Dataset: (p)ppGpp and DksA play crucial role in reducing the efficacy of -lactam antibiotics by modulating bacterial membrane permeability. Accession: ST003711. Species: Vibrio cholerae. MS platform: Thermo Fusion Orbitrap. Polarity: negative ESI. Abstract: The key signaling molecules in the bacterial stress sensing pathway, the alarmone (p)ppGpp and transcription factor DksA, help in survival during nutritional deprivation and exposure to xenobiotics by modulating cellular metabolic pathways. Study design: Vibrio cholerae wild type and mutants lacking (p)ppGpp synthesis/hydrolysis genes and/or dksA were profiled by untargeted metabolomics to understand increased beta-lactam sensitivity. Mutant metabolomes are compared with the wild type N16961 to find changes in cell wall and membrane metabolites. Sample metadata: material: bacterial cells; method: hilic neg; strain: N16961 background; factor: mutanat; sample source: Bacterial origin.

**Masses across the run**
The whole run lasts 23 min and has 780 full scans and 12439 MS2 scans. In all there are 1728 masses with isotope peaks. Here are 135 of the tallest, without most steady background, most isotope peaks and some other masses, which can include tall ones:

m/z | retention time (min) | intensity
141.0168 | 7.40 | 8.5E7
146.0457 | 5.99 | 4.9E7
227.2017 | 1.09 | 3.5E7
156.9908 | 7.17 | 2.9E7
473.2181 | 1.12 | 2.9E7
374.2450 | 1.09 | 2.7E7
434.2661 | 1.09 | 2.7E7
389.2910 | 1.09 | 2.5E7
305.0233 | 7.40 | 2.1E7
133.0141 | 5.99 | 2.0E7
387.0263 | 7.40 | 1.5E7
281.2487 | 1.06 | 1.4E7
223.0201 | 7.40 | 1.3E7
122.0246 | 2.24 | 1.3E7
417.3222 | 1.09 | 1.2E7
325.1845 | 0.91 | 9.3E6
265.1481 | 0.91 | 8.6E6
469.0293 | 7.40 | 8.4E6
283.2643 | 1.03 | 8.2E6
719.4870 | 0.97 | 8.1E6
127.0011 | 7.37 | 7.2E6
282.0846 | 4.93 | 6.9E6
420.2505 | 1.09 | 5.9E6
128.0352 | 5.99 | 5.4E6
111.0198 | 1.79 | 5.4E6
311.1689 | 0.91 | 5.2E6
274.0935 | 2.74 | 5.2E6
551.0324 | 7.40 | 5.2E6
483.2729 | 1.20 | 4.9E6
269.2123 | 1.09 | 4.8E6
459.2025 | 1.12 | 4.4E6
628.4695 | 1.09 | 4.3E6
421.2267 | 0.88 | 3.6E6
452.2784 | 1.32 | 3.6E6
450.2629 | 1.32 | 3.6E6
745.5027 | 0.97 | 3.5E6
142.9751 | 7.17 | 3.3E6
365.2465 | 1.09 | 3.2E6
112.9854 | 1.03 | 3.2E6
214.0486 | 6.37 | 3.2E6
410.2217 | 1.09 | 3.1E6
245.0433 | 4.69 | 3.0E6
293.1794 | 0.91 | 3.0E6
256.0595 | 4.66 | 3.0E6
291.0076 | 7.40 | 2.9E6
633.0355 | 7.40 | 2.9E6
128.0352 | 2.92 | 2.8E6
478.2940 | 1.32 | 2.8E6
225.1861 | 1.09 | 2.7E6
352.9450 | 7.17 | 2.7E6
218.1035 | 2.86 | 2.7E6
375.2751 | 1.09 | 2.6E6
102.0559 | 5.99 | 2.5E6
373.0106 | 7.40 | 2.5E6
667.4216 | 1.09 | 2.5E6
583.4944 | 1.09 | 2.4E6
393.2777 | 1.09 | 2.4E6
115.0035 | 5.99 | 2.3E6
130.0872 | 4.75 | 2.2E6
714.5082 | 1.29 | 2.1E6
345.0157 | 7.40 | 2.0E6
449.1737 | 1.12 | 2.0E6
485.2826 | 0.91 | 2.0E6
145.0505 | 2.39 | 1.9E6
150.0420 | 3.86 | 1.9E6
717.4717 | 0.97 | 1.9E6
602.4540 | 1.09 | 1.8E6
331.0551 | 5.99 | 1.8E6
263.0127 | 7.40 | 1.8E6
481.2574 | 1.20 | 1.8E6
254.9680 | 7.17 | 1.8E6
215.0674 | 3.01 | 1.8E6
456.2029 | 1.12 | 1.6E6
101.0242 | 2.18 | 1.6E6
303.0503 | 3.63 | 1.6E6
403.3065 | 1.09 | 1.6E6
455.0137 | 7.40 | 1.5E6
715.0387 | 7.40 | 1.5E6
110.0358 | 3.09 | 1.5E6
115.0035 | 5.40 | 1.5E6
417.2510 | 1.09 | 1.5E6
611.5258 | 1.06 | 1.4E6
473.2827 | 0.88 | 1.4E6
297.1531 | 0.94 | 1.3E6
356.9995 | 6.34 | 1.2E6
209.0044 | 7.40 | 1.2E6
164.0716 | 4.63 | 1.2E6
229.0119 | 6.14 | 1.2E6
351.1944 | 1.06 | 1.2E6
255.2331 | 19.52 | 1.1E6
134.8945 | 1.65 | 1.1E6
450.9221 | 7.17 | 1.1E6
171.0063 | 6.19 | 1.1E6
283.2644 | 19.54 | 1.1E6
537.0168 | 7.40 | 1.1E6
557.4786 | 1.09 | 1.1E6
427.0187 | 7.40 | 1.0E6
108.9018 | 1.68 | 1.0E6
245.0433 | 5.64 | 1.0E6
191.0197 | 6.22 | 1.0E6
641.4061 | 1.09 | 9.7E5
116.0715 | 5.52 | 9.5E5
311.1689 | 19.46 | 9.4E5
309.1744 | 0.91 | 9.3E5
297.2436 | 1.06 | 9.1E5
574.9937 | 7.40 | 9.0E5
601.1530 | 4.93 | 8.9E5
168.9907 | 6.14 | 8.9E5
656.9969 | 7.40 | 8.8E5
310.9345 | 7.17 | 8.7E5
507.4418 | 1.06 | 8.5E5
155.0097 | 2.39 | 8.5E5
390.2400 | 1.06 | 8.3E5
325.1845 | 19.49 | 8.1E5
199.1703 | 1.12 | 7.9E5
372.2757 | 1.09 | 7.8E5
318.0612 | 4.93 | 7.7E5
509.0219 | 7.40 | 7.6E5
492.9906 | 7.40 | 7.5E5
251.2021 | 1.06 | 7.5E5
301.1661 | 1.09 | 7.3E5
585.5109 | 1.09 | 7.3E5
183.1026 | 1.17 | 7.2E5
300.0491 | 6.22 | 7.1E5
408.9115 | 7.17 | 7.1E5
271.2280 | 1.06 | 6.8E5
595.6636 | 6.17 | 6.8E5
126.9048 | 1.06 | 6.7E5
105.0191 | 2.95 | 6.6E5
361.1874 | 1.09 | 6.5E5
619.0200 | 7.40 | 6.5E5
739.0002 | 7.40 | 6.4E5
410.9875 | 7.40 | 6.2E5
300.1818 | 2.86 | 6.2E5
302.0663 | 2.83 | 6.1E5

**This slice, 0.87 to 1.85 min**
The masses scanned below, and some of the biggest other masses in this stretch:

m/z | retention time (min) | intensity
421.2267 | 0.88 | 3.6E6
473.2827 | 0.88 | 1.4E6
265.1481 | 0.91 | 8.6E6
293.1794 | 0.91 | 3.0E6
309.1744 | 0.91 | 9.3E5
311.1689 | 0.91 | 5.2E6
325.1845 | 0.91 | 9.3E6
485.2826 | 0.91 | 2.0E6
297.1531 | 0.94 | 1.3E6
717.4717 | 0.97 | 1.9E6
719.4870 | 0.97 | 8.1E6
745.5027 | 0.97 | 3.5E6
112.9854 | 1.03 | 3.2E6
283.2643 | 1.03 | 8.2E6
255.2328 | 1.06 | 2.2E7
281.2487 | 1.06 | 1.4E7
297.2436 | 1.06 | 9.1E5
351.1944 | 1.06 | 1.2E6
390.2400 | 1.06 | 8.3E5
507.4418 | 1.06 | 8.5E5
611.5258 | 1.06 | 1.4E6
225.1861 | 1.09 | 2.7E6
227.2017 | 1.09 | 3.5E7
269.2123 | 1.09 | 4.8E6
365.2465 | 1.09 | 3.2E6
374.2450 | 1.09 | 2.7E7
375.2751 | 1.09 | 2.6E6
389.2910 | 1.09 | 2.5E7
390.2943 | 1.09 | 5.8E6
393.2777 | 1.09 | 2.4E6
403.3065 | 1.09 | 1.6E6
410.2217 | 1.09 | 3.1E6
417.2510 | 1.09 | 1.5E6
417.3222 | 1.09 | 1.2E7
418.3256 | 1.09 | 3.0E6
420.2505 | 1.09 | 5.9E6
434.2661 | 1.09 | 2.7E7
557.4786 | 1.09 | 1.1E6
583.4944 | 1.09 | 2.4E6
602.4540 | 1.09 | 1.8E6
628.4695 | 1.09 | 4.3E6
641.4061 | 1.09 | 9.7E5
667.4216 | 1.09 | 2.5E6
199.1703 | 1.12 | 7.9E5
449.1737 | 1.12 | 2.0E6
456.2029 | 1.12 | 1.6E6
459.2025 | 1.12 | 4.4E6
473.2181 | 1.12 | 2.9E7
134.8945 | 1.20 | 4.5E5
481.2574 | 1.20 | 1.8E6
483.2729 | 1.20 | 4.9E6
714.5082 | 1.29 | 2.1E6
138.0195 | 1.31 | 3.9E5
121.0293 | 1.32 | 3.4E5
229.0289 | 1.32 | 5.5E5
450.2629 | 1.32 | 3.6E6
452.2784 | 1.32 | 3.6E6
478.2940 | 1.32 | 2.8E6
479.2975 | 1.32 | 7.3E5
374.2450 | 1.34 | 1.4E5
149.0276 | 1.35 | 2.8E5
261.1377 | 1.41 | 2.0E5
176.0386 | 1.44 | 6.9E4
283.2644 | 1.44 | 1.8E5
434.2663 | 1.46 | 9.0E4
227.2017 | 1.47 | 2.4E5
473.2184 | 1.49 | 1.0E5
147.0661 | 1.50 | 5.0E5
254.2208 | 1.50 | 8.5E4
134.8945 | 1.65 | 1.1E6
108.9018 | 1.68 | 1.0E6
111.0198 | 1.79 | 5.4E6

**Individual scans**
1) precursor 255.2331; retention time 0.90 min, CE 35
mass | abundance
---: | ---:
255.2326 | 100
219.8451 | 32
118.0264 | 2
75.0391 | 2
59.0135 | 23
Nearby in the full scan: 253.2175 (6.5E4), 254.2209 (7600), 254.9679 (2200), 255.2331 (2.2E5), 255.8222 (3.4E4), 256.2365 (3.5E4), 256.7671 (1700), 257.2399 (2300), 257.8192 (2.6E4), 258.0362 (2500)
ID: Best ion formula, uncertain: C16H31O2-. Possibly formed in the source.

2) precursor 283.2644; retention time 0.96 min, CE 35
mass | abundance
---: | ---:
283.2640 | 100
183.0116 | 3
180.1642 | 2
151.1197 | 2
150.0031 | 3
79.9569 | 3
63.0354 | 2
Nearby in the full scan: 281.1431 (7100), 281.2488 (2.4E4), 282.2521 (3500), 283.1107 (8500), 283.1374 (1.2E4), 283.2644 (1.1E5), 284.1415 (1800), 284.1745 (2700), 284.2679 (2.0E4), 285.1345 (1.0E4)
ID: Best ion formula, uncertain: C18H35O2-.

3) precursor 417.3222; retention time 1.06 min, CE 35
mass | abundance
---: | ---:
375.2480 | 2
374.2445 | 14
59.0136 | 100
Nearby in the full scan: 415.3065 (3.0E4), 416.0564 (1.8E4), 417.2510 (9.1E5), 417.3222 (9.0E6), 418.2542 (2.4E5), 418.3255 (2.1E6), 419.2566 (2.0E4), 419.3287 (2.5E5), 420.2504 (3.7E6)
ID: Ion formula C23H45O6-; adduct and structure open. Confidence 0.98.
Annotated peaks: m/z 59.0136 C2H3O2-

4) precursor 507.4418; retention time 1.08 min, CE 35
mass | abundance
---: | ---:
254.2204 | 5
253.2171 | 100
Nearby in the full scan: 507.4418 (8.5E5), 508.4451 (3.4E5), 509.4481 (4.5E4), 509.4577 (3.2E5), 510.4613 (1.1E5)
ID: Ion formula C32H59O4-; adduct and structure open. Confidence 0.97.
Annotated peaks: m/z 253.2171 C16H29O2-

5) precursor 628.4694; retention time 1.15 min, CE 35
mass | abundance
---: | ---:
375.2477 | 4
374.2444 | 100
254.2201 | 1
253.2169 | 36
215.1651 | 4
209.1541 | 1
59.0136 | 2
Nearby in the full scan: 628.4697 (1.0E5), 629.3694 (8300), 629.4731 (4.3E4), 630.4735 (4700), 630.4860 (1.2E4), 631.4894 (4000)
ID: Candidate ion formulas, none certain: C37H62N3O5- 0.62. Top candidate: [M-H]- of C37H63N3O5. Assuming C37H62N3O5-: peaks explained: 374.2444 C21H32N3O3-, 253.2169 C16H29O2-. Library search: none.

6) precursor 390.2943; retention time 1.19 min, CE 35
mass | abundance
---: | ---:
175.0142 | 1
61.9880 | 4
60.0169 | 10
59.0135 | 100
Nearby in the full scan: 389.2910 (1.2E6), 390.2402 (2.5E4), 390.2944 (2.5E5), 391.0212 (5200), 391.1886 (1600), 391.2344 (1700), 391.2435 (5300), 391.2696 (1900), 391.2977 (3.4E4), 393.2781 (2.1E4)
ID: Ion formula C21H41O6-; adduct and structure open. The selected precursor is its M+1 isotope peak. Confidence 0.96.

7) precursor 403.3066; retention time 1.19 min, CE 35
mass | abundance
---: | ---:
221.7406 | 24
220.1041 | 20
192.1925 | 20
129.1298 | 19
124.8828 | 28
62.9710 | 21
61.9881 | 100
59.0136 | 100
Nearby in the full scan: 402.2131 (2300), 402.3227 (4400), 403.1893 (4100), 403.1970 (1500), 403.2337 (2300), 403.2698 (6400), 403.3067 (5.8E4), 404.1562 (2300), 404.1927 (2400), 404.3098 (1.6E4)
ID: Appears at about the same time as scan 3, and the two masses fit one molecule, C21H42O4, as [M+CH3COO]- there and [M+HCOO]- here. That would make the ion C22H43O6-.

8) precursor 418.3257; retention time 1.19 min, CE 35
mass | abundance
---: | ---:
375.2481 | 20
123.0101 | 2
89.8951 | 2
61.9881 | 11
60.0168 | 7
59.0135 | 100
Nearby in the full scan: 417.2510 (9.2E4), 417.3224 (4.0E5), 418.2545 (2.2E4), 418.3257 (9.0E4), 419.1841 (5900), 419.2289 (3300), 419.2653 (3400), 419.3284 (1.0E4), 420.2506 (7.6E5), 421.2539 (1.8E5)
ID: Ion formula C23H45O6-; adduct and structure open. The selected precursor is its M+1 isotope peak. Confidence 0.96.

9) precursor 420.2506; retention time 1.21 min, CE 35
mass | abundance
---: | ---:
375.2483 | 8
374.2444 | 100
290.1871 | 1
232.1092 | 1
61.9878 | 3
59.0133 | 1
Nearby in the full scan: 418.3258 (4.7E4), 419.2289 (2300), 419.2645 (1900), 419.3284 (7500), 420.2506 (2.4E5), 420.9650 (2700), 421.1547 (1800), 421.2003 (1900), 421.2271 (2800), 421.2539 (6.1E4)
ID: Best ion formula, uncertain: C22H34N3O5-. Confidence 0.82. Class: Benzene and substituted derivatives.
Annotated peaks: m/z 374.2444 C21H32N3O3- (CH2O2 lost)

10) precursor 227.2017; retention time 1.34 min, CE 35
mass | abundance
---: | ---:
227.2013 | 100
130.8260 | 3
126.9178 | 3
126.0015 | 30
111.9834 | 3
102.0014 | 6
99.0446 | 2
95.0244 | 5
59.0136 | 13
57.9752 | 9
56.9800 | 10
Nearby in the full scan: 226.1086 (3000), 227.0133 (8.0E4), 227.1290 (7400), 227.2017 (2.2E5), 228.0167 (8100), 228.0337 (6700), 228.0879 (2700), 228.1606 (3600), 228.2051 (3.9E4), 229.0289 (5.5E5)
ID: Ion formula C14H27O2-; adduct and structure open. Possibly formed in the source.

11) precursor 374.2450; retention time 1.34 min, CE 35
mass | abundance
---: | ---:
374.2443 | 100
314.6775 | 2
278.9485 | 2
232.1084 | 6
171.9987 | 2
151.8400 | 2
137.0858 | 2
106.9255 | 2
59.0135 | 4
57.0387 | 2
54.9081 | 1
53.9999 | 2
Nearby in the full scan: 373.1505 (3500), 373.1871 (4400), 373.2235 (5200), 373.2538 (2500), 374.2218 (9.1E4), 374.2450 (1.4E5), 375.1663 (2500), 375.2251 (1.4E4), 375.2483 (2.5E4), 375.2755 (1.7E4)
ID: Best ion formula, uncertain: C21H32N3O3-. A better scan would help confirm this.

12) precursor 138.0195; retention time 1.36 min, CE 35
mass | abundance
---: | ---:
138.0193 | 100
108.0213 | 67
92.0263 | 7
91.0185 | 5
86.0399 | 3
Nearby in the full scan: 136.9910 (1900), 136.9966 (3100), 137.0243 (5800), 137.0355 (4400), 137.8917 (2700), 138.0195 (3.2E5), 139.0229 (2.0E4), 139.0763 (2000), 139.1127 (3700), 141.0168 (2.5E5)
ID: Ion C6H4NO3-, likely [M-H]- of C6H5NO3; structure open.

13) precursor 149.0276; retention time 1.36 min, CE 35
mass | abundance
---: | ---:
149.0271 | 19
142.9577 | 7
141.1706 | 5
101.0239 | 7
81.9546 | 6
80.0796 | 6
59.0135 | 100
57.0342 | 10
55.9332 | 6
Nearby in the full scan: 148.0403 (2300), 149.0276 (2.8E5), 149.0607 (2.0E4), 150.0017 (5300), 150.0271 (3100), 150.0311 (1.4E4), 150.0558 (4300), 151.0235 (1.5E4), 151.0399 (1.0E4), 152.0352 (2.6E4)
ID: Ion C5H9O3S-, likely [M-H]- of C5H10O3S; structure open. Confidence 0.83.
Annotated peaks: m/z 149.0271 C5H9O3S- (precursor); m/z 101.0239 C4H5O3- (CH4S lost); m/z 59.0135 C2H3O2- (C3H6OS lost); m/z 57.0342 C3H5O- (C2H4O2S lost)

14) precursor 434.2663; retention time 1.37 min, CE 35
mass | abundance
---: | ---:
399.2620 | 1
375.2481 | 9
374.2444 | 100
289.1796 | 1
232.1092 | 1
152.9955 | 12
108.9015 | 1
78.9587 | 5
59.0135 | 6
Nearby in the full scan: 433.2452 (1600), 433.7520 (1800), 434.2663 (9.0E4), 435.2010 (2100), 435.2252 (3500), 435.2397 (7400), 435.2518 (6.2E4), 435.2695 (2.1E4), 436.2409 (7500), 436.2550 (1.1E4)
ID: Ion C23H36N3O5-, likely [M+CH3COO]- of C21H33N3O3; structure open. Confidence 0.78. Class: Benzene and substituted derivatives.
Annotated peaks: m/z 374.2444 C21H32N3O3- (C2H4O2 lost); m/z 59.0135 C2H3O2-
Candidates for C21H33N3O3 [M+CH3COO]-, with the chance of each: CC(C)(C)C(=O)Nc1cc(NC(=O)C(C)(C)C)cc(NC(=O)C(C)(C)C)c1 30%; N-[3,5-bis(3-methylbutanoylamino)phenyl]-3-methylbutanamide, CC(C)CC(=O)Nc1cc(NC(=O)CC(C)C)cc(NC(=O)CC(C)C)c1 4%; none of these 66%

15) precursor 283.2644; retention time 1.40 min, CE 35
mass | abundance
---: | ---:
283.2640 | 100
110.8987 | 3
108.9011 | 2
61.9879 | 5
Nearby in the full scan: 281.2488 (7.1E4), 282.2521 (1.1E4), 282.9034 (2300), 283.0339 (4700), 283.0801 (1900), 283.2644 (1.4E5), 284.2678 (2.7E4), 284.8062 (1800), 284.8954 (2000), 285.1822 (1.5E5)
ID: Best ion formula, uncertain: C18H35O2-.

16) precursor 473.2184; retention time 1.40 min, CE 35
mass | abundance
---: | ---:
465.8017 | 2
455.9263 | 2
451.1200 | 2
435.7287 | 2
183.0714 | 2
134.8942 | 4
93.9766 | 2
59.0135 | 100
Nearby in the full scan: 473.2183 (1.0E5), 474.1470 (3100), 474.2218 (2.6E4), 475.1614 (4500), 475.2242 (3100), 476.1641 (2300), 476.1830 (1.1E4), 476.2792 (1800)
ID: Best ion formula, uncertain: C26H33O8-. A better scan would help confirm this. Confidence 0.71.
Annotated peaks: m/z 59.0135 C2H3O2-

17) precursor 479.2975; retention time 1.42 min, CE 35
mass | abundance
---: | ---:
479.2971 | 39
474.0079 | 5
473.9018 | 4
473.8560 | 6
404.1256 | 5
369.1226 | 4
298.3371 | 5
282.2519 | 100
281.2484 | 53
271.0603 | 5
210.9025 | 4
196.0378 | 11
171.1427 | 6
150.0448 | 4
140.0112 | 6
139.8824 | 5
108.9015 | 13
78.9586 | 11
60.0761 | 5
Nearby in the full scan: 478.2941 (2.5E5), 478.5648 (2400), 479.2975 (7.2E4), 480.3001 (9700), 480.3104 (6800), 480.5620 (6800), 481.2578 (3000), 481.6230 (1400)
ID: Ion formula C23H45NO7P-; adduct and structure open. The selected precursor is its M+1 isotope peak.

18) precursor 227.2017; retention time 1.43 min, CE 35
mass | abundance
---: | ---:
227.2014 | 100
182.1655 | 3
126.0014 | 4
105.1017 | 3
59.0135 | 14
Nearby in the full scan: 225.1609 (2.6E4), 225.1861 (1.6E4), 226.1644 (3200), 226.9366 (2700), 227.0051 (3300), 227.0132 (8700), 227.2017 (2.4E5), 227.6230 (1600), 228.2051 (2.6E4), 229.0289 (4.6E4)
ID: Ion C14H27O2-, likely [M-H]- of C14H28O2; structure open. Confidence 0.76.
Annotated peaks: m/z 227.2014 C14H27O2- (precursor); m/z 59.0135 C2H3O2-
Candidates for C14H28O2 [M-H]-, with the chance of each: Dodecyl acetate, CCCCCCCCCCCCOC(C)=O 18%; none of these 82%

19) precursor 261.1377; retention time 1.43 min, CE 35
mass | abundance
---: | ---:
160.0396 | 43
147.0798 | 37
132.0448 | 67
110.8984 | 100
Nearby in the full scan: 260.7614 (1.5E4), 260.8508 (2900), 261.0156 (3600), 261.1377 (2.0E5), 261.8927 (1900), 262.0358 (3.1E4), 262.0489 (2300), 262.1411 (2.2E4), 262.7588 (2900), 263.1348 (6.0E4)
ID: Best ion formula, uncertain: C12H22ClN2O2-. Another ion of the same compound would help confirm this. Some main peaks are unassigned, so the spectrum may be mixed.

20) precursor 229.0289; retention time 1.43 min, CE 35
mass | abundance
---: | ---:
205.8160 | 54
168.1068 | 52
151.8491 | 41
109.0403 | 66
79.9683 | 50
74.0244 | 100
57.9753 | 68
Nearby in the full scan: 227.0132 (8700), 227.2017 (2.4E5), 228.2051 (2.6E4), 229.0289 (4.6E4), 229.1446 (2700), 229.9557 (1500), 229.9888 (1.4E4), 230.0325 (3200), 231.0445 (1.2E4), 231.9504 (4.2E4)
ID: Ion C8H9N2O4S-, likely [M-H]- of C8H10N2O4S; structure open. Confidence 0.86. Class: Carboxylic acids and derivatives. A better scan would help confirm this.
Annotated peaks: m/z 109.0403 C5H5N2O-; m/z 74.0244 C2H4NO2-; m/z 57.9753 CNS-
Candidates for C8H10N2O4S [M-H]-, with the chance of each: Cc1csc(=O)n1CC(=O)NCC(=O)O 26%; COC1=C(C(=O)O)N2C(=O)C(N)C2SC1 5%; NC1C(=O)N2C(C(=O)O)=C(CO)CSC12 5%; NC1C(=O)N2C(C(=O)O)=C(CO)SCC12 4%; none of these 60%

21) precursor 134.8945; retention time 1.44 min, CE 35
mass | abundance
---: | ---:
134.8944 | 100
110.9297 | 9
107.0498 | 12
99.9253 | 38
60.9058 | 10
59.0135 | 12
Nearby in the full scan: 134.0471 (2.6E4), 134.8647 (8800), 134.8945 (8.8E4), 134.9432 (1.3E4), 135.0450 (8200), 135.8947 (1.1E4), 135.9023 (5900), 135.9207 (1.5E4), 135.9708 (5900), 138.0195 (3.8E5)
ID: Formula: undetermined. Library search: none.

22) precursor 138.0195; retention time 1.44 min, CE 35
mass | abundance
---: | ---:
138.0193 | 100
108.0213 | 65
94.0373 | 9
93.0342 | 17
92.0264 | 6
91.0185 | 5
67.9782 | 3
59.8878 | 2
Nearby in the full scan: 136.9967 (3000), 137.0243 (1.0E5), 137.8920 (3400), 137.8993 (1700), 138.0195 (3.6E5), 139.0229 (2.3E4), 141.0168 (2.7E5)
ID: Ion C6H4NO3-, likely [M-H]- of C6H5NO3; structure open.

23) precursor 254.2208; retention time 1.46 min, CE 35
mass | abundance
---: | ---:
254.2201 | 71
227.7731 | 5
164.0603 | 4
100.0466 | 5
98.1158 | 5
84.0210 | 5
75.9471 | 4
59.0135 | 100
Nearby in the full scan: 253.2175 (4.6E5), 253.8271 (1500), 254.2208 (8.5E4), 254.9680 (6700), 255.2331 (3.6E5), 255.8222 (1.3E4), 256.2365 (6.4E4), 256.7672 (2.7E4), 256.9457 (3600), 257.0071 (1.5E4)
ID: Best ion formula, uncertain: C16H29O2-. The selected precursor is its M+1 isotope peak. Confidence 0.85.

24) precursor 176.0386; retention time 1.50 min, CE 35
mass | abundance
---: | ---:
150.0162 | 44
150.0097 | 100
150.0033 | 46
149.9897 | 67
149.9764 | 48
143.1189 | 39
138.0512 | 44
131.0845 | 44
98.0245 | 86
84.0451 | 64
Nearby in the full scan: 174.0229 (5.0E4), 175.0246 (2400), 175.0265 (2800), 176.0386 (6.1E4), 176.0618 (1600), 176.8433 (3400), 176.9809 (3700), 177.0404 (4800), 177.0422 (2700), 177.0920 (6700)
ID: Best ion formula, uncertain: C6H10NO3S-. Some main peaks are unassigned, so the spectrum may be mixed.

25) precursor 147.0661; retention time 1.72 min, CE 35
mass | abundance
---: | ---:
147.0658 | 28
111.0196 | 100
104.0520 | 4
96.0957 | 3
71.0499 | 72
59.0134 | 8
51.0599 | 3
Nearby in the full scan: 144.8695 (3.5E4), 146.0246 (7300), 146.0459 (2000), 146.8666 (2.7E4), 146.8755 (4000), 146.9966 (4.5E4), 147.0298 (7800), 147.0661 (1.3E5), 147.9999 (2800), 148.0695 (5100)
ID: Ion formula C6H11O4-; adduct and structure open. A better scan would help confirm this. Some main peaks are unassigned, so the spectrum may be mixed.

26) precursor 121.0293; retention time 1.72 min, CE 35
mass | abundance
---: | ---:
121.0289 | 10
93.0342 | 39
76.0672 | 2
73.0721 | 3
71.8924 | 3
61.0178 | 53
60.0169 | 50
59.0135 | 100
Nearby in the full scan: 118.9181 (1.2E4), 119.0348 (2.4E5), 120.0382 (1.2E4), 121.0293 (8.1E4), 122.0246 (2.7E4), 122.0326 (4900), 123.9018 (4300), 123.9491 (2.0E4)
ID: Ion C7H5O2-, likely [M-H]- of C7H6O2; structure open.

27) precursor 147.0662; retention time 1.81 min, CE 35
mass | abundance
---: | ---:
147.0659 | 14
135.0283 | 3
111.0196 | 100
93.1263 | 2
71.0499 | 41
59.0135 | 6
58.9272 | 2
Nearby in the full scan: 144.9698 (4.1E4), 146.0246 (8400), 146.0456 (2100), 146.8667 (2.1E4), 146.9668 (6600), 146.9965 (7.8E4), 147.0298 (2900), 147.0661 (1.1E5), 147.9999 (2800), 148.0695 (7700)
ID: Ion formula C6H11O4-; adduct and structure open. A better scan would help confirm this. Some main peaks are unassigned, so the spectrum may be mixed.

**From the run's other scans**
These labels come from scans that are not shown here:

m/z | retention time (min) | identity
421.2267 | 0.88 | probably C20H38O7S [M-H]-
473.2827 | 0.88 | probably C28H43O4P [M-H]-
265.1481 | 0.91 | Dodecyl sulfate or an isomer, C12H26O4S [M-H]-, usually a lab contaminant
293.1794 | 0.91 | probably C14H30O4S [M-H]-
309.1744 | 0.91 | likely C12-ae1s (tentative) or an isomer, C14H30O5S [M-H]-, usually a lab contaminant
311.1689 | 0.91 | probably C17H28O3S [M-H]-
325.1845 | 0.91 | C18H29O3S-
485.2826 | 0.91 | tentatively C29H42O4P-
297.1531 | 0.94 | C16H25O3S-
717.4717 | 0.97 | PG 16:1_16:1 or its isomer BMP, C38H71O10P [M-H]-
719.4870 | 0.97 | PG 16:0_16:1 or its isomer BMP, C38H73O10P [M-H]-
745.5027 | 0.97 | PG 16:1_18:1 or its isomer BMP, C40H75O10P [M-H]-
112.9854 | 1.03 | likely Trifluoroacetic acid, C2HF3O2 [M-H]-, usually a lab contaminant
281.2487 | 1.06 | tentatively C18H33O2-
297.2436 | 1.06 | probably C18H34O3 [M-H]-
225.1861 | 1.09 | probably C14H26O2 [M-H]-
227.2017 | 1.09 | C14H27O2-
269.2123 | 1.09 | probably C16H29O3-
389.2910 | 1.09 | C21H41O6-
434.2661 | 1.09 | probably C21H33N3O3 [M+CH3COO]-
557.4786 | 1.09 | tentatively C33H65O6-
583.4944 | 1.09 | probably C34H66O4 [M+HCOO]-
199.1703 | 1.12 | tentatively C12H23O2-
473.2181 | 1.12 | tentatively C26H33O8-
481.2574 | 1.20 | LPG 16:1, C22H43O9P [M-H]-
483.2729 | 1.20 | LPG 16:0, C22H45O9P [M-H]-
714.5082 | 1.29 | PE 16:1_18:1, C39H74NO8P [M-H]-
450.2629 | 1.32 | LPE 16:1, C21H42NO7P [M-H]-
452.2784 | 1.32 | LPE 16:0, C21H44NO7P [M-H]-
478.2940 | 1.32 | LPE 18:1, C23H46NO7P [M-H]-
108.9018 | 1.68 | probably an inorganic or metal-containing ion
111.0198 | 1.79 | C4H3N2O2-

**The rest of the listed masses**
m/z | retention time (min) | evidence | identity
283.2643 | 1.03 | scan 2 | tentatively C18H35O2-
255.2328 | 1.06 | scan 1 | tentatively C16H31O2-
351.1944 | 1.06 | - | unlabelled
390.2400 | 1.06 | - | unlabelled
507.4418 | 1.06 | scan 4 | C32H59O4-
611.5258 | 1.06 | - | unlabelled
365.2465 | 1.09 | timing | probably [M+Cl]- of the molecule that gives 389.2910 (C19H38O4)
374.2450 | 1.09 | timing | probably [M-H]- of the molecule that gives 434.2661 (C21H33N3O3)
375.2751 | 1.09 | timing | probably [M+HCOO]- of the molecule that gives 389.2910 (C19H38O4)
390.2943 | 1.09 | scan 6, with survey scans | probably an isotope peak of 389.2910
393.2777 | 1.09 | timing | probably [M+Cl]- of the molecule that gives 417.3222 (C21H42O4)
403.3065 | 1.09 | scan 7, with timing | probably [M+HCOO]- of the molecule that gives 417.3222 (C21H42O4)
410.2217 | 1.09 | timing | probably [M+Cl]- of the molecule that gives 434.2661 (C21H33N3O3)
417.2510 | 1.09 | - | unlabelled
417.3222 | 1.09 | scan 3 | C23H45O6-, which with 403.3065 and 393.2777 fits [M+CH3COO]- of C21H42O4
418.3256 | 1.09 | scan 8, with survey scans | probably an isotope peak of 417.3222
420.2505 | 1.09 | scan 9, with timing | probably [M+HCOO]- of the molecule that gives 434.2661 (C21H33N3O3)
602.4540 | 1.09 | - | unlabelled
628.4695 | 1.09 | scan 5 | unlabelled
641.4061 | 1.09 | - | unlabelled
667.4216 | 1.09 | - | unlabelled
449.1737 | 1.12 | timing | probably [M+Cl]- of the molecule that gives 473.2181 (tentatively C24H30O6)
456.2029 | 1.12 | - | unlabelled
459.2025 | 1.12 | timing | probably [M+HCOO]- of the molecule that gives 473.2181 (tentatively C24H30O6)
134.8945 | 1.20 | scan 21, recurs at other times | unlabelled (perhaps background, or a peak's tail)
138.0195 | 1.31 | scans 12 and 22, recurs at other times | probably C6H5NO3 [M-H]- (perhaps background, or a peak's tail)
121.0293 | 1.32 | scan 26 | probably C7H6O2 [M-H]-
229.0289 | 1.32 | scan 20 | probably C8H10N2O4S [M-H]-
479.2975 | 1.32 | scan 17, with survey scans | probably an isotope peak of 478.2940
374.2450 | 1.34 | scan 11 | tentatively C21H32N3O3-
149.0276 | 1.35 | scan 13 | probably C5H10O3S [M-H]-
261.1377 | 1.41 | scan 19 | tentatively C12H22ClN2O2- (the spectrum may be mixed)
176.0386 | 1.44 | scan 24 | tentatively C6H10NO3S- (the spectrum may be mixed)
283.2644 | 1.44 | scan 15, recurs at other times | tentatively C18H35O2- (perhaps background, or a peak's tail)
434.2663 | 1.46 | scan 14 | probably C21H33N3O3 [M+CH3COO]-
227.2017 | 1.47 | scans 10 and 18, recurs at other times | probably C14H28O2 [M-H]- (perhaps background, or a peak's tail)
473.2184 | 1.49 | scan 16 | tentatively C26H33O8-
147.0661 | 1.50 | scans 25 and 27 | probably C6H11O4- (the spectrum may be mixed)
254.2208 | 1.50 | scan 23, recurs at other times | perhaps an isotope peak of C16H29O2- (perhaps background, or a peak's tail)
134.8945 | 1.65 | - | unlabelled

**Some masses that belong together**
- At 1.09 min, 4 masses probably come from one molecule, C21H33N3O3: 434.2661 [M+CH3COO]-, 374.2450 [M-H]-, 420.2505 [M+HCOO]- and 410.2217 [M+Cl]-.
- At 1.09 min, 3 masses probably come from one molecule, C21H42O4: 417.3222 [M+CH3COO]-, 403.3065 [M+HCOO]- and 393.2777 [M+Cl]-.
- At 1.09 min, 3 masses probably come from one molecule, C19H38O4: 389.2910 [M+CH3COO]-, 375.2751 [M+HCOO]- and 365.2465 [M+Cl]-.
- At 1.12 min, 3 masses probably come from one molecule, C24H30O6: 473.2181 [M+CH3COO]-, 459.2025 [M+HCOO]- and 449.1737 [M+Cl]-.